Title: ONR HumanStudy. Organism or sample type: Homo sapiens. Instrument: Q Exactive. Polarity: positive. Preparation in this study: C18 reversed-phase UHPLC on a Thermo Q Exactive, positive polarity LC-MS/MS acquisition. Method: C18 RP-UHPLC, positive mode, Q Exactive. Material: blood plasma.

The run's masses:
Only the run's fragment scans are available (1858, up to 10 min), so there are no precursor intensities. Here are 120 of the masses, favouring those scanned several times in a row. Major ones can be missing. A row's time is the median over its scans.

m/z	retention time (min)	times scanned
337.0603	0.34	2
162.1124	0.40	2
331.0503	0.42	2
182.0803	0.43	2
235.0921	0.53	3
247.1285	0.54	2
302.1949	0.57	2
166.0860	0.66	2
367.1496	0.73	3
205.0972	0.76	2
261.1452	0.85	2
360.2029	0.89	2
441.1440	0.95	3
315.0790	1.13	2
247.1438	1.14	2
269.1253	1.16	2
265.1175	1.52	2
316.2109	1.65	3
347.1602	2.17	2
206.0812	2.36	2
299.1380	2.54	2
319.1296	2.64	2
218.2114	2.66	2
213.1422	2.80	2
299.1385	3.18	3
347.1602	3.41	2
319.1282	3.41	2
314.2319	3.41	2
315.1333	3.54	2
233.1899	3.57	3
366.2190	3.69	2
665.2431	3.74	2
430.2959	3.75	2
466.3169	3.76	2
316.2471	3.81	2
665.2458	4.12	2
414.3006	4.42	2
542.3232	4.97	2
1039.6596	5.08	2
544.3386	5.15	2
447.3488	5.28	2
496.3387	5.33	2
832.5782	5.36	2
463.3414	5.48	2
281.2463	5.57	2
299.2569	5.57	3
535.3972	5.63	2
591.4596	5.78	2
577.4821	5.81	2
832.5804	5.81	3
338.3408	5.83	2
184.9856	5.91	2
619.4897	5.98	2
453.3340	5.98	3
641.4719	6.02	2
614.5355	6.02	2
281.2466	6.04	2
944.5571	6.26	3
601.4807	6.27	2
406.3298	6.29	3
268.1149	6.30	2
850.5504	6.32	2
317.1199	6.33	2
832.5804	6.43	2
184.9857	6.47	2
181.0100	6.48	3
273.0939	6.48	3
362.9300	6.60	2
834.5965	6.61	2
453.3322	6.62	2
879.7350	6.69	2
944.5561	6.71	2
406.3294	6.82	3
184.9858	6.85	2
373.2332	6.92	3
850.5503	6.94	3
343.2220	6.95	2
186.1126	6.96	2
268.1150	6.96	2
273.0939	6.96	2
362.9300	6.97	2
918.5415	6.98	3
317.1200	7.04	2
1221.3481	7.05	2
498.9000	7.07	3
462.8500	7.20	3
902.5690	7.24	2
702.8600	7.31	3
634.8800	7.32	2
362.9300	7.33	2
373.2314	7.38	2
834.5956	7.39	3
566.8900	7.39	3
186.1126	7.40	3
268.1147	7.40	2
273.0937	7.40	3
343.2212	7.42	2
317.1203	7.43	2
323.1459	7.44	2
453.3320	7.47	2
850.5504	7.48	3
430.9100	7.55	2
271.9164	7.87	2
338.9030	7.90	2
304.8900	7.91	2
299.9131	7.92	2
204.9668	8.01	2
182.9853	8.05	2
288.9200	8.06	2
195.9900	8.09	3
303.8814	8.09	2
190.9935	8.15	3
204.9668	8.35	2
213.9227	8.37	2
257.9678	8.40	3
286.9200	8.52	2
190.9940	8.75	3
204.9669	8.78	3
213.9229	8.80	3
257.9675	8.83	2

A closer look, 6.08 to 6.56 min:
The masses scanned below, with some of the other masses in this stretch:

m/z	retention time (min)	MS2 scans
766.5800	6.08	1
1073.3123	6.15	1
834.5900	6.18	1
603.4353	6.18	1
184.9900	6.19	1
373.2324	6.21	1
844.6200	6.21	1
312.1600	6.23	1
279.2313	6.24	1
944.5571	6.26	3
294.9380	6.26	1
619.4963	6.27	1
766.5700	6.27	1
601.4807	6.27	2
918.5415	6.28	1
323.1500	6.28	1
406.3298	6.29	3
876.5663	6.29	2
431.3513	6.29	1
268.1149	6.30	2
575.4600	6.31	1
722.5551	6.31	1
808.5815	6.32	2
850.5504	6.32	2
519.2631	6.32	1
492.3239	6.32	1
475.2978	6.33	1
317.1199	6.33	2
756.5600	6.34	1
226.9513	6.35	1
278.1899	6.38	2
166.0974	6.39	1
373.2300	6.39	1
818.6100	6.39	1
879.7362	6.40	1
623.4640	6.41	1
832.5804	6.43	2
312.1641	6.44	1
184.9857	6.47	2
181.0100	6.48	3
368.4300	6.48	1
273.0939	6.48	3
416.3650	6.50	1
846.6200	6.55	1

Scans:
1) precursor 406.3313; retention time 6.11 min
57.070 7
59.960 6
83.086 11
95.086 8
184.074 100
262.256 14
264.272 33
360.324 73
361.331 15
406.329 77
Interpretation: Neutral losses: CH2O2 to 360.324. By mass alone: 95.086 C7H11+, 83.086 C6H11+, 57.070 C4H9+. No formula scored well. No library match.

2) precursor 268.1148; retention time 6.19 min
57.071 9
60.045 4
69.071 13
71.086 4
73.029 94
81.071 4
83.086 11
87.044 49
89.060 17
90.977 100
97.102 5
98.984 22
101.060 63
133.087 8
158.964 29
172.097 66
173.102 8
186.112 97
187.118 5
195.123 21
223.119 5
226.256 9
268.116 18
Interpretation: By mass alone: 97.102 C7H13+, 89.060 C4H9O2+, 87.044 C4H7O2+, 83.086 C6H11+, 73.029 C3H5O2+, 69.071 C5H9+, 57.071 C4H9+. Commonly read as 89.060 (polyethylene glycol unit), though other structures fit. No formula scored well. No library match.

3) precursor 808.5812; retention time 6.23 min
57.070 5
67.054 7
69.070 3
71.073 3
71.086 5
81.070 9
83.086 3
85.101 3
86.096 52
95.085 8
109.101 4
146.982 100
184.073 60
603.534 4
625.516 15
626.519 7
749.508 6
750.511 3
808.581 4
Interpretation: Likely formula C44H84NO8P ([M+Na]+, ion C44H84NNaO8P+). Estimated probability 0.74. Class: Glycerophospholipids.
Peaks: 808.581 precursor; 749.508 C41H75NaO8P+ (loss of C3H9N); 146.982 C2H5NaO4P+; 95.085 C7H11+; 86.096 C5H12N+; 81.070 C6H9+; 71.086 C5H11+; 67.054 C5H7+; 57.070 C4H9+

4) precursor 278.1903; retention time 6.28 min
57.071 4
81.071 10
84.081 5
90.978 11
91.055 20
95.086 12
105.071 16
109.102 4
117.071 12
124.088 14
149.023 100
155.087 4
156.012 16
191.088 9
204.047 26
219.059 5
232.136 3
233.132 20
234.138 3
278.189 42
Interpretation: Composition C20H24N+; not identified further. Much of the strong signal is not assigned to this ion.

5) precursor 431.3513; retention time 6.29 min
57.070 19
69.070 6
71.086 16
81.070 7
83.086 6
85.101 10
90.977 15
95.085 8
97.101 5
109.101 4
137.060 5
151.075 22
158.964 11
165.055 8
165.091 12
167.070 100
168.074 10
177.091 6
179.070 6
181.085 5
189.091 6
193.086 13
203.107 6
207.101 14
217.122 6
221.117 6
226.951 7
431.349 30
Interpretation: Likely formula C28H46O3 ([M+H]+, ion C28H47O3+). Estimated probability 0.75.
Peaks: 431.349 precursor; 221.117 C13H17O3+; 217.122 C14H17O2+; 207.101 C12H15O3+; 203.107 C13H15O2+; 193.086 C11H13O3+; 189.091 C12H13O2+; 181.085 C10H13O3+; 179.070 C10H11O3+; 177.091 C11H13O2+; 167.070 C9H11O3+; 165.091 C10H13O2+; 165.055 C9H9O3+; 151.075 C9H11O2+; 137.060 C8H9O2+; 97.101 C7H13+; 95.085 C7H11+; 85.101 C6H13+; 83.086 C6H11+; 81.070 C6H9+; 71.086 C5H11+; 69.070 C5H9+; 57.070 C4H9+
Chance of each structure for C28H46O3 [M+H]+: 25% CC(=CCC1=C(O)C(C)=C(C)C(=O)C1=O)CCCC(C)CCCC(C)CCCC(C)C; 19% CC1=C(C)C2=C(CCC(C)(CCCC(C)CCCC(C)CCCC(C)C)O2)C(=O)C1=O; 3% 2-hexadecyl-2,7,8-trimethyl-3,4-dihydrochromene-5,6-dione, CCCCCCCCCCCCCCCCC1(C)CCC2=C(O1)C(C)=C(C)C(=O)C2=O; 53% other

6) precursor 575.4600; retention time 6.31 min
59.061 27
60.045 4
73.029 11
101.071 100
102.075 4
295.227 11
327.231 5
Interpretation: By mass alone: 101.071 C4H9N2O+, 73.029 C3H5O2+, 59.061 C2H7N2+. No formula scored well. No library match.

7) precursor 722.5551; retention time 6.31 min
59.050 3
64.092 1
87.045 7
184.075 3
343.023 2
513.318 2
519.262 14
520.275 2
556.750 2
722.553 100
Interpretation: Best ion formula, uncertain: C42H76NO8+. A better scan would help confirm this.

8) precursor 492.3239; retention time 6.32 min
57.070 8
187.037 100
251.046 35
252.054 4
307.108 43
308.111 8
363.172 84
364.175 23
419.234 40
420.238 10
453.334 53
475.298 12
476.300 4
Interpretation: Best ion formula, uncertain: C28H47NO4P+. Estimated probability 0.62.
Peaks: 475.298 C28H44O4P+ (loss of NH3); 419.234 C24H36O4P+ (loss of C4H11N); 363.172 C20H28O4P+; 307.108 C16H20O4P+; 251.046 C12H12O4P+; 57.070 C4H9+
Chance of each structure for C28H43O4P [M+NH4]+: 38% bis(2,4-ditert-butylphenyl) hydrogen phosphate, CC(C)(C)c1ccc(OP(=O)(O)Oc2ccc(C(C)(C)C)cc2C(C)(C)C)c(C(C)(C)C)c1; 62% other

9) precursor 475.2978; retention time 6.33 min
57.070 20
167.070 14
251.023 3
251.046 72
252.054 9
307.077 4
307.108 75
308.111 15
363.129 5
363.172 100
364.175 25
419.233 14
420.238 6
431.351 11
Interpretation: Likely formula C28H43O4P ([M+H]+, ion C28H44O4P+). Estimated probability 0.89. Class: Organic phosphoric acids and derivatives.
Peaks: 419.233 C24H36O4P+ (loss of C4H8); 363.172 C20H28O4P+; 307.108 C16H20O4P+; 251.046 C12H12O4P+; 57.070 C4H9+

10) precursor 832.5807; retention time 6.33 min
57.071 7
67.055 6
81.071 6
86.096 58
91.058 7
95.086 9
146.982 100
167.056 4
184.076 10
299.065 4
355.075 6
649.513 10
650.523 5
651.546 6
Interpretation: Likely formula C46H84NO8P ([M+Na]+, ion C46H84NNaO8P+). Estimated probability 0.83.
Peaks: 299.065 C11H17NaO6P+; 184.076 C12H10NO+; 146.982 C2H5NaO4P+; 95.086 C7H11+; 86.096 C5H12N+; 81.071 C6H9+; 67.055 C5H7+; 57.071 C4H9+

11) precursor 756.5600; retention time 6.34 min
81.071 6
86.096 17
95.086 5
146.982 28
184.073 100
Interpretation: By mass alone: 95.086 C7H11+, 86.096 C5H12N+, 81.071 C6H9+. No formula scored well. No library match.

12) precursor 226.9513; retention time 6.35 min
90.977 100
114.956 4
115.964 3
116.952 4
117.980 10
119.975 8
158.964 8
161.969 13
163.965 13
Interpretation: Reads as salt cluster ion. Estimated probability 0.80.

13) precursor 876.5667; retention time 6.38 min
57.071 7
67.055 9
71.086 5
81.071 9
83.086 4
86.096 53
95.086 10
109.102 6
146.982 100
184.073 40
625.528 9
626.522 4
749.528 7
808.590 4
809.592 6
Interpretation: By mass alone: 109.102 C8H13+, 95.086 C7H11+, 86.096 C5H12N+, 81.071 C6H9+, 71.086 C5H11+, 67.055 C5H7+, 57.071 C4H9+. No formula scored well. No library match.

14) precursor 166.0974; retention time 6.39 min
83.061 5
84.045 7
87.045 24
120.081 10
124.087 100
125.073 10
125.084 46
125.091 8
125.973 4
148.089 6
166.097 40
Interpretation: Likely formula C8H11N3O ([M+H]+, ion C8H12N3O+). Estimated probability 0.87.
Peaks: 166.097 precursor; 124.087 C6H10N3+ (loss of C2H2O); 84.045 C4H6NO+ (loss of C4H6N2); 83.061 C4H7N2+ (loss of C4H5NO)
Chance of each structure for C8H11N3O [M+H]+: 9% N-(2,5-dimethylpyrimidin-4-yl)acetamide, CC(=O)Nc1nc(C)ncc1C (in silico); 4% CC(=O)Nc1cnc(C)nc1C (in silico); 4% CC(=O)Nc1nc(C)cnc1C (in silico); 83% other

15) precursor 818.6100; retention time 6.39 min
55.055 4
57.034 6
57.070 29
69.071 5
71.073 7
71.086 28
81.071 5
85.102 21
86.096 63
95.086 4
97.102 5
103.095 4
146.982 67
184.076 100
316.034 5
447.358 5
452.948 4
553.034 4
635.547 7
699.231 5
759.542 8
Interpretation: By mass alone: 86.096 C5H12N+, 85.102 C6H13+, 71.086 C5H11+, 69.071 C5H9+, 57.070 C4H9+, 57.034 C3H5O+. No formula scored well. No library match.

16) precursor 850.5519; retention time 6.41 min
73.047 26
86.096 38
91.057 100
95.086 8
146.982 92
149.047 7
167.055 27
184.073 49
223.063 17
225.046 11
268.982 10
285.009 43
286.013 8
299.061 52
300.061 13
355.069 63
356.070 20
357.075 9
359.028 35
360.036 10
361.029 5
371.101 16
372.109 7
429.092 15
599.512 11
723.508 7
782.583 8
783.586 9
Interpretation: Best ion formula, uncertain: C47H81NO10P+. This spectrum alone may not be enough to confirm it. Estimated probability 0.68.
Peaks: 372.109 C19H18NO7+; 371.101 C19H17NO7+•; 223.063 C14H9NO2+•; 184.073 C5H15NO4P+; 167.055 C5H11O6+; 95.086 C7H11+; 86.096 C5H12N+

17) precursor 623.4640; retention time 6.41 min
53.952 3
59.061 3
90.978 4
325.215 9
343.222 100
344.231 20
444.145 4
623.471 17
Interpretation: Best ion formula, uncertain: C38H64NaO5+. This ion alone may not settle the call.

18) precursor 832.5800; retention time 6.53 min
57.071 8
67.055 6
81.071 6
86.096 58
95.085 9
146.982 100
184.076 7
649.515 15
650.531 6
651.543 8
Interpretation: Likely formula C46H84NO8P ([M+Na]+, ion C46H84NNaO8P+). Estimated probability 0.83.
Peaks: 184.076 C12H10NO+; 146.982 C2H5NaO4P+; 95.085 C7H11+; 86.096 C5H12N+; 81.071 C6H9+; 67.055 C5H7+; 57.071 C4H9+

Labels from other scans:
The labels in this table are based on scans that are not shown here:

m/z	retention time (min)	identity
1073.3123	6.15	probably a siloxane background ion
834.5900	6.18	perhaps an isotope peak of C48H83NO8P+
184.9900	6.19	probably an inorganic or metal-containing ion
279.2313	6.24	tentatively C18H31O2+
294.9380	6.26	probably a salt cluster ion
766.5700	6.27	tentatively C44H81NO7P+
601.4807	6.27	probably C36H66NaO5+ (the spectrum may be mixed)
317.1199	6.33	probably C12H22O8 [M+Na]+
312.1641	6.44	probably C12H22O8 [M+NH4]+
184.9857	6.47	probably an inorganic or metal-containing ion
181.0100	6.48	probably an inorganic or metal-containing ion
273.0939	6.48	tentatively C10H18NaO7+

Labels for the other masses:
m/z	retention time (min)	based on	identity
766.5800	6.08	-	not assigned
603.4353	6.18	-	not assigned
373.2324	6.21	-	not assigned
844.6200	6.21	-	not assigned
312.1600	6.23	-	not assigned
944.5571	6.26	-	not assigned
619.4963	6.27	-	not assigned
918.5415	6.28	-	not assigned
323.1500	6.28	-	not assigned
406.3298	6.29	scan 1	not assigned
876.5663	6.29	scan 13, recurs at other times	not assigned (perhaps background, or a peak's tail)
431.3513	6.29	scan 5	probably C28H46O3 [M+H]+
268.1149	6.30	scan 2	not assigned
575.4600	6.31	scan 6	not assigned
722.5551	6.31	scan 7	tentatively C42H76NO8+
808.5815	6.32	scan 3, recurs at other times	probably C44H84NO8P [M+Na]+ (perhaps background, or a peak's tail)
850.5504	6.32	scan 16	tentatively C47H81NO10P+
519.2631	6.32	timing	probably [M+2Na-H]+ of the molecule that gives 475.2978 (C28H43O4P)
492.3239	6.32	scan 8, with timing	probably [M+NH4]+ of the molecule that gives 475.2978 (C28H43O4P)
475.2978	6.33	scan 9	probably C28H43O4P [M+H]+
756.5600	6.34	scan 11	not assigned
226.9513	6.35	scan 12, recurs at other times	probably a salt cluster ion (perhaps background, or a peak's tail)
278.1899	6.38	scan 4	probably C20H24N+ (the spectrum may be mixed)
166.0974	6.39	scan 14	probably C8H11N3O [M+H]+
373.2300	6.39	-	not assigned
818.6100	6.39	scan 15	not assigned
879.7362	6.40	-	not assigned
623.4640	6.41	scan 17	tentatively C38H64NaO5+
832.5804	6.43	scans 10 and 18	probably C46H84NO8P [M+Na]+
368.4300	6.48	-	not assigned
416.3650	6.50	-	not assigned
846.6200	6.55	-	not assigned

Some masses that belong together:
- At 6.33 min, 3 masses probably come from one molecule, C28H43O4P: 475.2978 [M+H]+, 492.3239 [M+NH4]+ and 519.2631 [M+2Na-H]+.